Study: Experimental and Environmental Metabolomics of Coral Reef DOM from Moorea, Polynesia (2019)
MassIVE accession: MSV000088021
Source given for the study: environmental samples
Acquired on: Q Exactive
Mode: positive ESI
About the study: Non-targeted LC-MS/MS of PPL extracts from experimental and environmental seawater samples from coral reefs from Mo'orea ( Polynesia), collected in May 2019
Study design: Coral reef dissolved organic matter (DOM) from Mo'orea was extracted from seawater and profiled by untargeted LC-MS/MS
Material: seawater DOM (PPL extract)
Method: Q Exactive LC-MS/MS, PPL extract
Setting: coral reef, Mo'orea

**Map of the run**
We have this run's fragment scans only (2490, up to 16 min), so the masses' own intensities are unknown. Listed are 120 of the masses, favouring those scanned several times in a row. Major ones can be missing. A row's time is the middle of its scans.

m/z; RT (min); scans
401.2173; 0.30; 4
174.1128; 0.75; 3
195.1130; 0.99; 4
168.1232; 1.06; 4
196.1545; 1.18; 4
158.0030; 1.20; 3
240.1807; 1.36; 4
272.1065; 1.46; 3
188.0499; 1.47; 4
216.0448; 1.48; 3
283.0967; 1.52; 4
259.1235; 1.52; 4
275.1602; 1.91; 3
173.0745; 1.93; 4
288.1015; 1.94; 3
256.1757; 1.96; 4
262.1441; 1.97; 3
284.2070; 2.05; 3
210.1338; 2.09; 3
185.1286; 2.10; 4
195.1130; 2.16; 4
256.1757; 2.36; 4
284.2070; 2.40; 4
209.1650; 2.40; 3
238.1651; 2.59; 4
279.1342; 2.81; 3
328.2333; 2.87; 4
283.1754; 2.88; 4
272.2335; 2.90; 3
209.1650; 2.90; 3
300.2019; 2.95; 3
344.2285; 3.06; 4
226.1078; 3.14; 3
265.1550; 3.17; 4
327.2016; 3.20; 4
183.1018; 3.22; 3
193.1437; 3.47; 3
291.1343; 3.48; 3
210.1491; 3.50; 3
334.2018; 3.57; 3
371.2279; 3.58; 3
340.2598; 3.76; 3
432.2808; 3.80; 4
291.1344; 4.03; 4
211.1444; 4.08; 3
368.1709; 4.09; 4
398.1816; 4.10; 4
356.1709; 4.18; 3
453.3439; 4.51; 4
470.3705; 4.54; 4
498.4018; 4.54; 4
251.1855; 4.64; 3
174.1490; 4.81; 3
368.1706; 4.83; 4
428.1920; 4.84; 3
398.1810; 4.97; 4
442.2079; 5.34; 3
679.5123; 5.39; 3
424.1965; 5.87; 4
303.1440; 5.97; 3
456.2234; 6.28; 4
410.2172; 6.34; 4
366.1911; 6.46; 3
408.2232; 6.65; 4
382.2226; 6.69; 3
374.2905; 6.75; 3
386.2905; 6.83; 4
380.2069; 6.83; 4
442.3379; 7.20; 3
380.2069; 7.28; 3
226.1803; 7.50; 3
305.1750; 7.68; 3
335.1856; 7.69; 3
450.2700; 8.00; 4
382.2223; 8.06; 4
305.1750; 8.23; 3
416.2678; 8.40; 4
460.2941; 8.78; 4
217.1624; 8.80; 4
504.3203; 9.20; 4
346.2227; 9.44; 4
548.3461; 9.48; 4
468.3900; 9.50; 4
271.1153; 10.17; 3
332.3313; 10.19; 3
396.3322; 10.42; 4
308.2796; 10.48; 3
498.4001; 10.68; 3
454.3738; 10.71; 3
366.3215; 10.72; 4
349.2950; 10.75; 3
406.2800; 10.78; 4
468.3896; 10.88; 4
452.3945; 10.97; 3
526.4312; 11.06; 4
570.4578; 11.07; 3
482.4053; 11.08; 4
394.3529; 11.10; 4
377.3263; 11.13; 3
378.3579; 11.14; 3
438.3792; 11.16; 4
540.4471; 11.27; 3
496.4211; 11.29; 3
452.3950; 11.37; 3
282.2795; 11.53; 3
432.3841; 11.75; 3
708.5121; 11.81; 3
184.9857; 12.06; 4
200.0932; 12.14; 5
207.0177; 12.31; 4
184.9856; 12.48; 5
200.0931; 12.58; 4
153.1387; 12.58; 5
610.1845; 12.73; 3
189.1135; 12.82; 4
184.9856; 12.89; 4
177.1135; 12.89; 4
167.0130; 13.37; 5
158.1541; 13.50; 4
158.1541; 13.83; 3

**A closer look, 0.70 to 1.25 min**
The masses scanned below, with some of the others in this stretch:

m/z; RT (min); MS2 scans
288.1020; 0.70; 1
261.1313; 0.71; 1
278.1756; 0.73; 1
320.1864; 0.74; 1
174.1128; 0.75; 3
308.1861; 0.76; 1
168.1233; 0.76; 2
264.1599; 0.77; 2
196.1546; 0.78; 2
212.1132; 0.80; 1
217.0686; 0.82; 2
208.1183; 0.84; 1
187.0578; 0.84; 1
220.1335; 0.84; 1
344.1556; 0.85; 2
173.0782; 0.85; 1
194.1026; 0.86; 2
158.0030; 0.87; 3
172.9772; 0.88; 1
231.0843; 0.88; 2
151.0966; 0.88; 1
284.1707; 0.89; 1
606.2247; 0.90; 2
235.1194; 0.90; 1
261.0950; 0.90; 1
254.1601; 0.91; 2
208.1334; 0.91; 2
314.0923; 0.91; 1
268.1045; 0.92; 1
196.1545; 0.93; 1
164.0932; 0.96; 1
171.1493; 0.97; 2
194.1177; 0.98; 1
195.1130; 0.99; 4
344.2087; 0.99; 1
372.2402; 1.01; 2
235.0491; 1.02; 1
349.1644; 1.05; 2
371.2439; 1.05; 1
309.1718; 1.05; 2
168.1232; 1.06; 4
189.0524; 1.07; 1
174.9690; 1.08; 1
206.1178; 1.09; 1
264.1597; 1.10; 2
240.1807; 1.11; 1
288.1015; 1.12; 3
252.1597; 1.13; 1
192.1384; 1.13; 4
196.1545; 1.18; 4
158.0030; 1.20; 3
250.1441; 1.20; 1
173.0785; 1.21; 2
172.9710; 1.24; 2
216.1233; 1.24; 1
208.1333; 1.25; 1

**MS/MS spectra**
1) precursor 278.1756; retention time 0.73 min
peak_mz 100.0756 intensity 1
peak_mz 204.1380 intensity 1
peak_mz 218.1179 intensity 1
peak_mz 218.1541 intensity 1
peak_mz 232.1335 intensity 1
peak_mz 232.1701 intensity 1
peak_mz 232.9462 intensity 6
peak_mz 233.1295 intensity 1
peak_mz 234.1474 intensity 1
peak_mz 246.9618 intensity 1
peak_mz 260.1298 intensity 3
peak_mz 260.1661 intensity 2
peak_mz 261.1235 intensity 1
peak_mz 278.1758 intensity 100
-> Tentative composition C16H24NO3+.

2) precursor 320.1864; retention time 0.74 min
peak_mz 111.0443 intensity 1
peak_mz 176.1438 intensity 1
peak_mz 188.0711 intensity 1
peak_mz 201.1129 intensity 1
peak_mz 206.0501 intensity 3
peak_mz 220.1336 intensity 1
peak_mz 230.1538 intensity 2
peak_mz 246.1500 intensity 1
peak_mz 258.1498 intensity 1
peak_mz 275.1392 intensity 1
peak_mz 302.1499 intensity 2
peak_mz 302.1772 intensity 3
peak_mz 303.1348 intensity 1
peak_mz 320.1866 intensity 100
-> Tentative composition C18H26NO4+. This scan alone may not settle the call.
Peak assignments:
- 320.1866 = precursor
- 258.1498 = C16H20NO2+ loss of C2H6O2
- 246.1500 = C15H20NO2+ loss of C3H6O2
- 230.1538 = C15H20NO+ loss of C3H6O3
- 220.1336 = C13H18NO2+
- 201.1129 = C10H17O4+
- 188.0711 = C11H10NO2+
- 176.1438 = C12H18N+
- 111.0443 = C6H7O2+

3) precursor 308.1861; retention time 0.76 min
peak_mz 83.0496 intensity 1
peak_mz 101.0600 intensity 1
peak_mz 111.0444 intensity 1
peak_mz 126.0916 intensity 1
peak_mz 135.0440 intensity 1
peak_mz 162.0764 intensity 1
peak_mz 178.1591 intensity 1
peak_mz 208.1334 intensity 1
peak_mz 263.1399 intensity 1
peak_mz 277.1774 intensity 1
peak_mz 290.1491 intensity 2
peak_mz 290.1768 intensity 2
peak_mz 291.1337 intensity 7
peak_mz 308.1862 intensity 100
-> Composition C17H26NO4+; not identified further. This scan alone may not settle the call.

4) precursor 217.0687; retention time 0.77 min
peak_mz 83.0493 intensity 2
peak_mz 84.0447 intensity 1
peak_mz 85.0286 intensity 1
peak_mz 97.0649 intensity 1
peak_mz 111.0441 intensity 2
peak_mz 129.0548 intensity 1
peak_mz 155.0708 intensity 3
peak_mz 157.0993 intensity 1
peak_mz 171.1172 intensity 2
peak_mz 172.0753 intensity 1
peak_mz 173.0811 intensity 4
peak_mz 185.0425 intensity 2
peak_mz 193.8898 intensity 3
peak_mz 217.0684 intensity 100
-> Tentative composition C7H14NaO6+. This scan alone may not settle the call.

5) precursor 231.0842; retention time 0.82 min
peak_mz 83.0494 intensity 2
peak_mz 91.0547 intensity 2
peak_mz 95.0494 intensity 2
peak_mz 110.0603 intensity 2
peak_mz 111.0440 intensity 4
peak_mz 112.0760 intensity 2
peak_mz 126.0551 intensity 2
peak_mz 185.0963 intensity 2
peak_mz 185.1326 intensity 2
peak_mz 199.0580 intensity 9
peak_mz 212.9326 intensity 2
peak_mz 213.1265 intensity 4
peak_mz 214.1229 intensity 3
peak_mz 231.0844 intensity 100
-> Precursor loses CH4O to 199.0580. Small ions: 126.0551 C6H8NO2+, 112.0760 C6H10NO+, 110.0603 C6H8NO+, 95.0494 C6H7O+, 91.0547 C7H7+. Often a marker: 91.0547 (benzyl or tropylium); isomers are possible.

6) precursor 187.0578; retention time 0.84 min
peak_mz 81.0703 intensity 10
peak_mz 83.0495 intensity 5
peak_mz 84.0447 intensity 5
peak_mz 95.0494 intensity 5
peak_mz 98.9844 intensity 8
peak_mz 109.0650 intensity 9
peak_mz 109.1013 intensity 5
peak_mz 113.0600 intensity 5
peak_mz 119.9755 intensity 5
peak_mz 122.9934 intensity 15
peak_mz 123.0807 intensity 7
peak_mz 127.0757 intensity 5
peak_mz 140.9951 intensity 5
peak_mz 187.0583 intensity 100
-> Tentative composition C6H12NaO5+. This scan alone may not settle the call.

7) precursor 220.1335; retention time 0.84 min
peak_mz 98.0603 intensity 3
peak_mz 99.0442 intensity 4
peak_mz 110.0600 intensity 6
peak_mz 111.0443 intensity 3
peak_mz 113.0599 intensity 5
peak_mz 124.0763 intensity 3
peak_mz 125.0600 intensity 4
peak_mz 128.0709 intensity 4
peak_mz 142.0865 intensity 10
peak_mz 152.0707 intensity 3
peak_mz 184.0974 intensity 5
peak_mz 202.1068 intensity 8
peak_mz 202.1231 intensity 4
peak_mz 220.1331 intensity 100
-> Ion C13H18NO2+, likely [M+H]+ of C13H17NO2; structure open.
Peak assignments:
- 220.1331 = precursor
- 202.1231 = C13H16NO+ loss of H2O
- 152.0707 = C8H10NO2+ loss of C5H8
- 142.0865 = C7H12NO2+ loss of C6H6
- 128.0709 = C6H10NO2+ loss of C7H8
- 125.0600 = C7H9O2+ loss of C6H9N
- 124.0763 = C7H10NO+ loss of C6H8O
- 113.0599 = C6H9O2+
- 111.0443 = C6H7O2+
- 110.0600 = C6H8NO+
- 99.0442 = C5H7O2+
- 98.0603 = C5H8NO+

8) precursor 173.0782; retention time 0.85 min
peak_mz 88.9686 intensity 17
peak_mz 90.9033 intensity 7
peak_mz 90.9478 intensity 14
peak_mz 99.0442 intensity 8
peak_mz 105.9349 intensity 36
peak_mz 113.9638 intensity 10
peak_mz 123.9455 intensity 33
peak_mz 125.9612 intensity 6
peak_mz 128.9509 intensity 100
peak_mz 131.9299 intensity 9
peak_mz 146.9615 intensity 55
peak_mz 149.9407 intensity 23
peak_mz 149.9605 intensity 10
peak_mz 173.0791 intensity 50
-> Reads as inorganic or metal-containing ion. This scan alone may not settle the call.

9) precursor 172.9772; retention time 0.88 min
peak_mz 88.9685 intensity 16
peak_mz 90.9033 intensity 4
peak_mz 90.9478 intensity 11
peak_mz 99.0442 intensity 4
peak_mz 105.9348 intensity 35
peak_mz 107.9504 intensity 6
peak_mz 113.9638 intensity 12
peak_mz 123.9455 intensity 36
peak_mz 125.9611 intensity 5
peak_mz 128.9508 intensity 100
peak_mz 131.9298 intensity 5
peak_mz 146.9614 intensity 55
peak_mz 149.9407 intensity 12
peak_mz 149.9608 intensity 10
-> Reads as inorganic or metal-containing ion.

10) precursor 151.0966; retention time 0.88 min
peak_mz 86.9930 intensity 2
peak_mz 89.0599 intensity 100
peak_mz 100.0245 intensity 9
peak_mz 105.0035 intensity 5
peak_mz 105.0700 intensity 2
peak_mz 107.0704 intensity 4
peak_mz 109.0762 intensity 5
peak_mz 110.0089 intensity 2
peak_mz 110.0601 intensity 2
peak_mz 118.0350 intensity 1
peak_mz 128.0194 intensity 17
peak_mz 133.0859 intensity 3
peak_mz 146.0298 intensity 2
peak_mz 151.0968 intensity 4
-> Likely Triethylene glycol, OCCOCCOCCO (C6H14O4, [M+H]+).
Possible structures for C6H14O4 [M+H]+ (probability):
- Triethylene glycol, OCCOCCOCCO, p=0.80
- not listed, p=0.20
Peak assignments:
- 151.0968 = precursor
- 107.0704 = C4H11O3+ loss of C2H4O
- 89.0599 = C4H9O2+ (piece *CCOCCO)

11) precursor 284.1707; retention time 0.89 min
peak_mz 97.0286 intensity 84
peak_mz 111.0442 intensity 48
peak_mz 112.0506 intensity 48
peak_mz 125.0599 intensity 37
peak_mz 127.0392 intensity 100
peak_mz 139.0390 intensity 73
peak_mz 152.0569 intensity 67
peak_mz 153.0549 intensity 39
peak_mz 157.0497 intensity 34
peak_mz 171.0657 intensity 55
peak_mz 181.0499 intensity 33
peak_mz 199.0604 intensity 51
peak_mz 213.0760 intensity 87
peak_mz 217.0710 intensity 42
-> Tentative composition C11H26NO7+. This ion alone may not settle the call.
Peak assignments:
- 171.0657 = C8H11O4+
- 153.0549 = C8H9O3+
- 139.0390 = C7H7O3+
- 127.0392 = C6H7O3+
- 125.0599 = C7H9O2+
- 111.0442 = C6H7O2+
- 97.0286 = C5H5O2+

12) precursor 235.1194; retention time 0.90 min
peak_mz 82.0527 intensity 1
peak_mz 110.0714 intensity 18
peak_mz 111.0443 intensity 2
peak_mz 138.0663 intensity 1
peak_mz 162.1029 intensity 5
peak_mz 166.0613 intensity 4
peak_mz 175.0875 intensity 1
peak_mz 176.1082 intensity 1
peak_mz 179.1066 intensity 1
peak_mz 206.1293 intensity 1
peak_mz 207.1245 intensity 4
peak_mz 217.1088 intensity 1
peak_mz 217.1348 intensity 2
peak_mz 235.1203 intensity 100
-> Composition C11H15N4O2+; not identified further. Class: Carboxylic acids and derivatives.
Peak assignments:
- 235.1203 = precursor
- 217.1088 = C11H13N4O+ loss of H2O
- 207.1245 = C10H15N4O+ loss of CO
- 175.0875 = C10H11N2O+ loss of CH4N2O
- 166.0613 = C7H8N3O2+ loss of C4H7N
- 162.1029 = C9H12N3+ loss of C2H3NO2
- 138.0663 = C6H8N3O+ loss of C5H7NO
- 111.0443 = C6H7O2+
- 110.0714 = C5H8N3+

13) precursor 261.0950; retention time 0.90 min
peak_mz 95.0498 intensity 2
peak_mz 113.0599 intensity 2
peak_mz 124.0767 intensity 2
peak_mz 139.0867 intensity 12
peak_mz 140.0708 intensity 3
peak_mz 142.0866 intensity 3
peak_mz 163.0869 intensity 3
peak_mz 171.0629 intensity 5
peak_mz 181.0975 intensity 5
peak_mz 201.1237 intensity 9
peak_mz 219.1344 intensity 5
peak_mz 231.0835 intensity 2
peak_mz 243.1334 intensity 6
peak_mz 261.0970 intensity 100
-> Precursor loses CH2O to 231.0835. Small ions: 142.0866 C7H12NO2+, 140.0708 C7H10NO2+, 139.0867 C7H11N2O+.

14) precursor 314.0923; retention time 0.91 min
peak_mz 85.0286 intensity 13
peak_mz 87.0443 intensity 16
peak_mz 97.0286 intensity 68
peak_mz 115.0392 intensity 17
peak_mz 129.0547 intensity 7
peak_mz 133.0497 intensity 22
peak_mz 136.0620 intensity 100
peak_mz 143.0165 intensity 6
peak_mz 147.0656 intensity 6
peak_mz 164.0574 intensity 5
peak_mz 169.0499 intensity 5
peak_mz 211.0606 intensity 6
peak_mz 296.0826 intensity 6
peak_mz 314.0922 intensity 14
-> [M+H]+ of C11H15N5O4S; a weak lead is 5'-Deoxy-5'-(methylsulfinyl)adenosine, C[S+]([O-])CC1OC(n2cnc3c(N)ncnc32)C(O)C1O or something close to it.
Possible structures for C11H15N5O4S [M+H]+ (probability):
- 5'-Deoxy-5'-(methylsulfinyl)adenosine, C[S+]([O-])CC1OC(n2cnc3c(N)ncnc32)C(O)C1O, p=0.10
- not listed, p=0.90
Peak assignments:
- 314.0922 = precursor
- 169.0499 = C8H9O4+
- 164.0574 = C6H6N5O+
- 147.0656 = C6H11O4+
- 143.0165 = C6H7O2S+
- 136.0620 = C5H6N5+
- 133.0497 = C5H9O4+
- 129.0547 = C6H9O3+
- 115.0392 = C5H7O3+
- 97.0286 = C5H5O2+
- 87.0443 = C4H7O2+
- 85.0286 = C4H5O2+

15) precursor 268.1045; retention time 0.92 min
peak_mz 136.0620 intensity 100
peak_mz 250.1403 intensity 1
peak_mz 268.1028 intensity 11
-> Likely Adenosine, Nc1ncnc2c1ncn2C1OC(CO)C(O)C1O (C10H13N5O4, [M+H]+). Class: Purine nucleosides.
Possible structures for C10H13N5O4 [M+H]+ (probability):
- Adenosine, Nc1ncnc2c1ncn2C1OC(CO)C(O)C1O, p=0.75
- not listed, p=0.25
Peak assignments:
- 268.1028 = precursor
- 136.0620 = C5H6N5+ protonated adenine

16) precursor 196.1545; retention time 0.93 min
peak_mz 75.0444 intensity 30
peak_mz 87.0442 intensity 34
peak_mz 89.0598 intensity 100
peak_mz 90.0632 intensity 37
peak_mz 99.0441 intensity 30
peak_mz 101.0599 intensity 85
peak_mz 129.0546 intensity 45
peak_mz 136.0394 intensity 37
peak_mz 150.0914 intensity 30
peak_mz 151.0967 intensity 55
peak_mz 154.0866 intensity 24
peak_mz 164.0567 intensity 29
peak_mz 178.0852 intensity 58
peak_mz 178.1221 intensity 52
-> Tentative composition C8H22NO4+.

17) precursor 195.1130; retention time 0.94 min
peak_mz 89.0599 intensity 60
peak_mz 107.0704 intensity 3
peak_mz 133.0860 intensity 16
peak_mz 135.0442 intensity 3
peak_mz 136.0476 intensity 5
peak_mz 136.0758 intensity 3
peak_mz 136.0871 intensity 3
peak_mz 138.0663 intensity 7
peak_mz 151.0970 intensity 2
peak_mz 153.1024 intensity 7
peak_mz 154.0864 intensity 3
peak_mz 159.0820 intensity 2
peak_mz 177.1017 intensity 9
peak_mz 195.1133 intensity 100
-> Ion C10H15N2O2+, likely [M+H]+ of C10H14N2O2; structure open.
Possible structures for C10H14N2O2 [M+H]+ (probability):
- O=C1C2CCCN2C(=O)C2CCCN12, p=0.11
- Laccarin, CC(O)=C1C(O)=NC2C1=NCCC2C, p=0.04
- not listed, p=0.85
Peak assignments:
- 195.1133 = precursor
- 177.1017 = C10H13N2O+ loss of H2O
- 154.0864 = C8H12NO2+ loss of C2H3N
- 153.1024 = C8H13N2O+ loss of C2H2O
- 136.0758 = C8H10NO+ loss of C2H5NO
- 135.0442 = C8H7O2+ loss of C2H8N2

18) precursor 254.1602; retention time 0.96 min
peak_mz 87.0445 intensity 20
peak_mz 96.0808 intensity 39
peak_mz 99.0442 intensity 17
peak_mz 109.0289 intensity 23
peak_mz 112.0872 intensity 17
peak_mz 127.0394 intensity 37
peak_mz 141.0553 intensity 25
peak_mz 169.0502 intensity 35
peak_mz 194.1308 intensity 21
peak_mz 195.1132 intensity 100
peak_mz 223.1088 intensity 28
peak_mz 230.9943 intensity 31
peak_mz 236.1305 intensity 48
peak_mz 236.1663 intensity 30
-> Composition C10H24NO6+; not identified further. This scan alone may not settle the call.

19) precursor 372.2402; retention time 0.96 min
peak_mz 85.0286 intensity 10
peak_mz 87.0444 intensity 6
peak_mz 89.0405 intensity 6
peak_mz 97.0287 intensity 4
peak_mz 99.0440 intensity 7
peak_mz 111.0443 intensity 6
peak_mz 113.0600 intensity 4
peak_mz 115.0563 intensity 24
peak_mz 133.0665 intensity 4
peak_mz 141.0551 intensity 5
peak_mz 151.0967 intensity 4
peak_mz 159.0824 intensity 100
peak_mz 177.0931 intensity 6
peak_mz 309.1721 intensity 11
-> Small ions: 111.0443 C6H7O2+, 99.0440 C5H7O2+, 87.0444 C4H7O2+, 85.0286 C4H5O2+.

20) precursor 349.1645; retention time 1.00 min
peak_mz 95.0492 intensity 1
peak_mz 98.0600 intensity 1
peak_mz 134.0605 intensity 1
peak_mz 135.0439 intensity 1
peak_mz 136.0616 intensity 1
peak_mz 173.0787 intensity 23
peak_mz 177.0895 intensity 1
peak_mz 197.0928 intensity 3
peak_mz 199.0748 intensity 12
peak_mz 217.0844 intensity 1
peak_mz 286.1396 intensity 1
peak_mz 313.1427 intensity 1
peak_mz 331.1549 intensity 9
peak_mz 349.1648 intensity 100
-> Precursor loses H2O to 331.1549. Small ions: 136.0616 C5H6N5+.

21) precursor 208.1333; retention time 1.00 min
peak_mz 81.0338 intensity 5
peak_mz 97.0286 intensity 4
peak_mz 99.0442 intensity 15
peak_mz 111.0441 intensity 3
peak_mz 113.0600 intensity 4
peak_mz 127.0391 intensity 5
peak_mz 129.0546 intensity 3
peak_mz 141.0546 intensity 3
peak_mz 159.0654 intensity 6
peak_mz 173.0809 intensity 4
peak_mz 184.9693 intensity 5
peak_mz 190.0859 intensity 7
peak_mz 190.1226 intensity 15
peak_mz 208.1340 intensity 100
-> Composition C12H18NO2+; not identified further.
Peak assignments:
- 208.1340 = precursor
- 190.1226 = C12H16NO+ loss of H2O
- 113.0600 = C6H9O2+ loss of C6H9N
- 111.0441 = C6H7O2+ loss of C6H11N
- 99.0442 = C5H7O2+
- 97.0286 = C5H5O2+
- 81.0338 = C5H5O+

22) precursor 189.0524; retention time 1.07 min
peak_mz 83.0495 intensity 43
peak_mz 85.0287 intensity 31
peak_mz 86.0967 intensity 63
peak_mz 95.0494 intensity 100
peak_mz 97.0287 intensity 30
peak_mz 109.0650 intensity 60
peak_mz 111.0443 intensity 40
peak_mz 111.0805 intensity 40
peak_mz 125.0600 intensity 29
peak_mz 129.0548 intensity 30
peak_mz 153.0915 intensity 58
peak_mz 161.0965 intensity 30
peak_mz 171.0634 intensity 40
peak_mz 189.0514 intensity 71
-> Small ions: 125.0600 C7H9O2+, 111.0443 C6H7O2+, 109.0650 C7H9O+, 97.0287 C5H5O2+, 95.0494 C6H7O+, 85.0287 C4H5O2+, 83.0495 C5H7O+.

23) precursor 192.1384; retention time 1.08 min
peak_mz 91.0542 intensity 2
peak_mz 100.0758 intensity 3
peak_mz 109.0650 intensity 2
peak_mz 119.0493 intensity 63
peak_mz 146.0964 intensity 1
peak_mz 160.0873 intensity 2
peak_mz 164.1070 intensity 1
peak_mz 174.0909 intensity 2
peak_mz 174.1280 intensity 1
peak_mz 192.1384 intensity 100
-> Composition C12H18NO+; not identified further. Class: Benzene and substituted derivatives.
Peak assignments:
- 192.1384 = precursor
- 119.0493 = C8H7O+ loss of C4H11N
- 100.0758 = C5H10NO+ loss of C7H8

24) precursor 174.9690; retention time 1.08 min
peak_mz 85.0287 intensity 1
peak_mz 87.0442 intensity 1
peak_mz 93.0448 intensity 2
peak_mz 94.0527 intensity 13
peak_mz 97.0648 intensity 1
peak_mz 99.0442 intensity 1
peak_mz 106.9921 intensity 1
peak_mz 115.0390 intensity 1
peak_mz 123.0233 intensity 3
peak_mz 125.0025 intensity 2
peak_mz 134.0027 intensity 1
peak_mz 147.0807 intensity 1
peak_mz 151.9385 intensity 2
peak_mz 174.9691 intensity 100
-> No confident match or formula.

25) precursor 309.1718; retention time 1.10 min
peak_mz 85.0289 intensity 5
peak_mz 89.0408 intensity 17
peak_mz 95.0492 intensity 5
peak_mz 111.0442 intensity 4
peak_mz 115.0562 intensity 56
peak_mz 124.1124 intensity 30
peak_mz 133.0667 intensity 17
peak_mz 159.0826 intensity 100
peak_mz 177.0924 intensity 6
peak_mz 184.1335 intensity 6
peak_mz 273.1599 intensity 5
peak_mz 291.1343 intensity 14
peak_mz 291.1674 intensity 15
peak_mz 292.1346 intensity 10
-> Small ions: 124.1124 C8H14N+, 85.0289 C4H5O2+.

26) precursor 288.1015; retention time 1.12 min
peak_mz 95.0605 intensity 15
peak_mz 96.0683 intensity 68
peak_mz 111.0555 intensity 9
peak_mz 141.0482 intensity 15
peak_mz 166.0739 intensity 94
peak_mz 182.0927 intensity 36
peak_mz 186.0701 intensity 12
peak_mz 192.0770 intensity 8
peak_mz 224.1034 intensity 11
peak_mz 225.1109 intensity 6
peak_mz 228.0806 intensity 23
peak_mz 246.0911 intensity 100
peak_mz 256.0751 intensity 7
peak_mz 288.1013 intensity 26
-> Ion C11H18N3O4S+, likely [M+H]+ of C11H17N3O4S; structure open.
Peak assignments:
- 288.1013 = precursor
- 256.0751 = C10H14N3O3S+ loss of CH4O
- 246.0911 = C9H16N3O3S+ loss of C2H2O
- 228.0806 = C9H14N3O2S+ loss of C2H4O2
- 224.1034 = C10H14N3O3+ loss of CH4OS
- 192.0770 = C9H10N3O2+
- 186.0701 = C7H12N3OS+
- 182.0927 = C8H12N3O2+
- 166.0739 = C8H10N2O2+•
- 141.0482 = C6H9N2S+
- 111.0555 = C5H7N2O+
- 95.0605 = C5H7N2+

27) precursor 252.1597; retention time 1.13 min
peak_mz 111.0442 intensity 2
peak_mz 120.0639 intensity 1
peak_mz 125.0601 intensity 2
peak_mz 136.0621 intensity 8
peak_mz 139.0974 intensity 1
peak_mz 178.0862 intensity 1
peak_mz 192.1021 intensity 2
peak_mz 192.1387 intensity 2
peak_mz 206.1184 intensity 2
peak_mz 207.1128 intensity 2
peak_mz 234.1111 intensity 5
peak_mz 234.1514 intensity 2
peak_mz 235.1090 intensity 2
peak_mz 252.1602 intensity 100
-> Tentative composition C14H22NO3+.

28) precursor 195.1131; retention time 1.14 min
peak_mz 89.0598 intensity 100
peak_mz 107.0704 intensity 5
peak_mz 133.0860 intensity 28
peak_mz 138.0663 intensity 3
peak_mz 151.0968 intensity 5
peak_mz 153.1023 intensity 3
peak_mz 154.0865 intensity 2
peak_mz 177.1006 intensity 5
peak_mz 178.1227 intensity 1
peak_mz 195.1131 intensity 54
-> Ion C10H15N2O2+, likely [M+H]+ of C10H14N2O2; structure open.
Possible structures for C10H14N2O2 [M+H]+ (probability):
- O=C1C2CCCN2C(=O)C2CCCN12, p=0.11
- Laccarin, CC(O)=C1C(O)=NC2C1=NCCC2C, p=0.04
- not listed, p=0.85

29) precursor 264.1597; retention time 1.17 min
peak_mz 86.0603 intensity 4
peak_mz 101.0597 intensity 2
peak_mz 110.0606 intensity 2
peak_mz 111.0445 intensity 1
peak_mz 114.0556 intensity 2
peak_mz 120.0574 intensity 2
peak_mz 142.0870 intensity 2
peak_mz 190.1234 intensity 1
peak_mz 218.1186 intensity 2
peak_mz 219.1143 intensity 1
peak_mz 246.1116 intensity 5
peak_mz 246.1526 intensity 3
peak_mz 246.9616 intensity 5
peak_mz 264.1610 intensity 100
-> Ion C15H22NO3+, likely [M+H]+ of C15H21NO3; structure open.
Peak assignments:
- 264.1610 = precursor
- 218.1186 = C13H16NO2+ loss of C2H6O
- 190.1234 = C12H16NO+ loss of C3H6O2
- 142.0870 = C7H12NO2+
- 120.0574 = C8H8O+•
- 114.0556 = C5H8NO2+
- 111.0445 = C6H7O2+
- 110.0606 = C6H8NO+
- 101.0597 = C5H9O2+
- 86.0603 = C4H8NO+

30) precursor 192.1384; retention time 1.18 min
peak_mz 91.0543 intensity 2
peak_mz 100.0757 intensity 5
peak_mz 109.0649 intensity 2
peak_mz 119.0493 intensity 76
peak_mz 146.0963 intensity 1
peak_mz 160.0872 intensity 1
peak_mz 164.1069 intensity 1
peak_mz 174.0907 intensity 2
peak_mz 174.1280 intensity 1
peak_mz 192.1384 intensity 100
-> Composition C12H18NO+; not identified further.
Peak assignments:
- 192.1384 = precursor
- 119.0493 = C8H7O+ loss of C4H11N
- 100.0757 = C5H10NO+ loss of C7H8

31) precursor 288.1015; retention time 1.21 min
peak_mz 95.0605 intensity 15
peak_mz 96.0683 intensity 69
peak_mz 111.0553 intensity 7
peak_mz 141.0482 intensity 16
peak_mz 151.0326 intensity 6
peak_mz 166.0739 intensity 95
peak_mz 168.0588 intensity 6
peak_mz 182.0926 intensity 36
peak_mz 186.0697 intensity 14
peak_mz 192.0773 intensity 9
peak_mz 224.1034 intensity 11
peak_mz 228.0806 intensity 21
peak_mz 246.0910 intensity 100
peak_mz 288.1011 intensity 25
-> Ion C11H18N3O4S+, likely [M+H]+ of C11H17N3O4S; structure open.
Peak assignments:
- 288.1011 = precursor
- 246.0910 = C9H16N3O3S+ loss of C2H2O
- 228.0806 = C9H14N3O2S+ loss of C2H4O2
- 224.1034 = C10H14N3O3+ loss of CH4OS
- 192.0773 = C9H10N3O2+
- 186.0697 = C7H12N3OS+
- 182.0926 = C8H12N3O2+
- 168.0588 = C7H10N3S+
- 166.0739 = C8H10N2O2+•
- 151.0326 = C7H7N2S+
- 141.0482 = C6H9N2S+
- 111.0553 = C5H7N2O+
- 95.0605 = C5H7N2+

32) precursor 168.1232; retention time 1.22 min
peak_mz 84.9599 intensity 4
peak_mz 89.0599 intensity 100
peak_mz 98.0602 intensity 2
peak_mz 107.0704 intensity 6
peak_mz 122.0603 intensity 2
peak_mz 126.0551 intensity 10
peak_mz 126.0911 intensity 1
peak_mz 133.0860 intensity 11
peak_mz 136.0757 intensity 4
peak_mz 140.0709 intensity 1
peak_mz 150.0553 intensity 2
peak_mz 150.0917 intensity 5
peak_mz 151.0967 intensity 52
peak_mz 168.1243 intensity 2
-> Likely Triethylene glycol, OCCOCCOCCO (C6H14O4, [M+NH4]+).
Possible structures for C6H14O4 [M+NH4]+ (probability):
- Triethylene glycol, OCCOCCOCCO, p=0.81
- not listed, p=0.19
Peak assignments:
- 168.1243 = precursor
- 151.0967 = C6H15O4+ loss of NH3
- 133.0860 = C6H13O3+ loss of H2O + NH3
- 107.0704 = C4H11O3+ (piece *OCCOCCO)
- 89.0599 = C4H9O2+ (piece *CCOCCO)

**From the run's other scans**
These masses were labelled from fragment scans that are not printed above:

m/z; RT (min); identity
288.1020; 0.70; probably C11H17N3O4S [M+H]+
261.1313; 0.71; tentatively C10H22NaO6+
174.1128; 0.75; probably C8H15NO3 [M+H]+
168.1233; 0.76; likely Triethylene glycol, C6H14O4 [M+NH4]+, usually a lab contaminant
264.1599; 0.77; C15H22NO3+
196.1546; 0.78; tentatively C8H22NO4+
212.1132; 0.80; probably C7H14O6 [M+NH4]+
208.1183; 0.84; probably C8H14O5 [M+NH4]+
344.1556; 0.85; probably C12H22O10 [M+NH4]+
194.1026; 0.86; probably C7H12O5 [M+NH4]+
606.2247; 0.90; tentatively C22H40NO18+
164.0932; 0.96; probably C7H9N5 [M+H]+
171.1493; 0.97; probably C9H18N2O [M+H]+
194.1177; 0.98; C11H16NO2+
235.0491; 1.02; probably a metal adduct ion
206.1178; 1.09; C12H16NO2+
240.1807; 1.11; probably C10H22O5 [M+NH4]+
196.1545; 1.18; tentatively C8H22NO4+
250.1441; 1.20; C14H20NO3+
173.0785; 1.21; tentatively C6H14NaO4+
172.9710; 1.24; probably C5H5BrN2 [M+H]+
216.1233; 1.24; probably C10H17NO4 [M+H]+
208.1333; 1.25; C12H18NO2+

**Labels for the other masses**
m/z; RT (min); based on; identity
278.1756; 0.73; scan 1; tentatively C16H24NO3+
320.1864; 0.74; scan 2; tentatively C18H26NO4+
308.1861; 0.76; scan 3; probably C17H26NO4+
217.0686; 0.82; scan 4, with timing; probably [M+Na]+ of the molecule that gives 212.1132 (C7H14O6)
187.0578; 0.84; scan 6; tentatively C6H12NaO5+
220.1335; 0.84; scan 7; probably C13H17NO2 [M+H]+
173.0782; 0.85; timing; probably [M+Na]+ of the molecule that gives 151.0966 (likely Triethylene glycol), usually a lab contaminant
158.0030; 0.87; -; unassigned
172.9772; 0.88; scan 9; probably an inorganic or metal-containing ion
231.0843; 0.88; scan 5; unassigned
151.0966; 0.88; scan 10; likely Triethylene glycol, C6H14O4 [M+H]+, usually a lab contaminant
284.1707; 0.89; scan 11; tentatively C11H26NO7+
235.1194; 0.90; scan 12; C11H15N4O2+
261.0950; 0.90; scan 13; unassigned
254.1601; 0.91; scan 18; probably C10H24NO6+
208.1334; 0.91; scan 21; C12H18NO2+
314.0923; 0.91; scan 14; tentatively 5'-Deoxy-5'-(methylsulfinyl)adenosine or an isomer, C11H15N5O4S [M+H]+
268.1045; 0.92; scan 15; likely Adenosine, C10H13N5O4 [M+H]+
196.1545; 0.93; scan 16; tentatively C8H22NO4+
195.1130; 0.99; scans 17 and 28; probably C10H14N2O2 [M+H]+
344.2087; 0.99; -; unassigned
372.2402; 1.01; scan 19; unassigned
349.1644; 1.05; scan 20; unassigned
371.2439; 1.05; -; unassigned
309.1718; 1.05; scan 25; unassigned
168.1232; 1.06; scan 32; likely Triethylene glycol, C6H14O4 [M+NH4]+, usually a lab contaminant
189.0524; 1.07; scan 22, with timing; probably [M+K]+ of the molecule that gives 168.1232 (likely Triethylene glycol), usually a lab contaminant
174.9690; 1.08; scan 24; unassigned
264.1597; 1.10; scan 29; probably C15H21NO3 [M+H]+
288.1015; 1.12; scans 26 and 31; probably C11H17N3O4S [M+H]+
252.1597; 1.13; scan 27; tentatively C14H22NO3+
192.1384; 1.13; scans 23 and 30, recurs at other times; C12H18NO+ (perhaps background, or a peak's tail)
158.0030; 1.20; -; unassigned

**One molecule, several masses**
- At 0.80 min, 2 masses probably come from one molecule, C7H14O6: 212.1132 [M+NH4]+ and 217.0686 [M+Na]+.
- At 0.88 min, 2 masses probably come from one molecule, likely Triethylene glycol (C6H14O4), usually a lab contaminant: 151.0966 [M+H]+ and 173.0782 [M+Na]+.
- At 1.06 min, 2 masses probably come from one molecule, likely Triethylene glycol (C6H14O4), usually a lab contaminant: 168.1232 [M+NH4]+ and 189.0524 [M+K]+.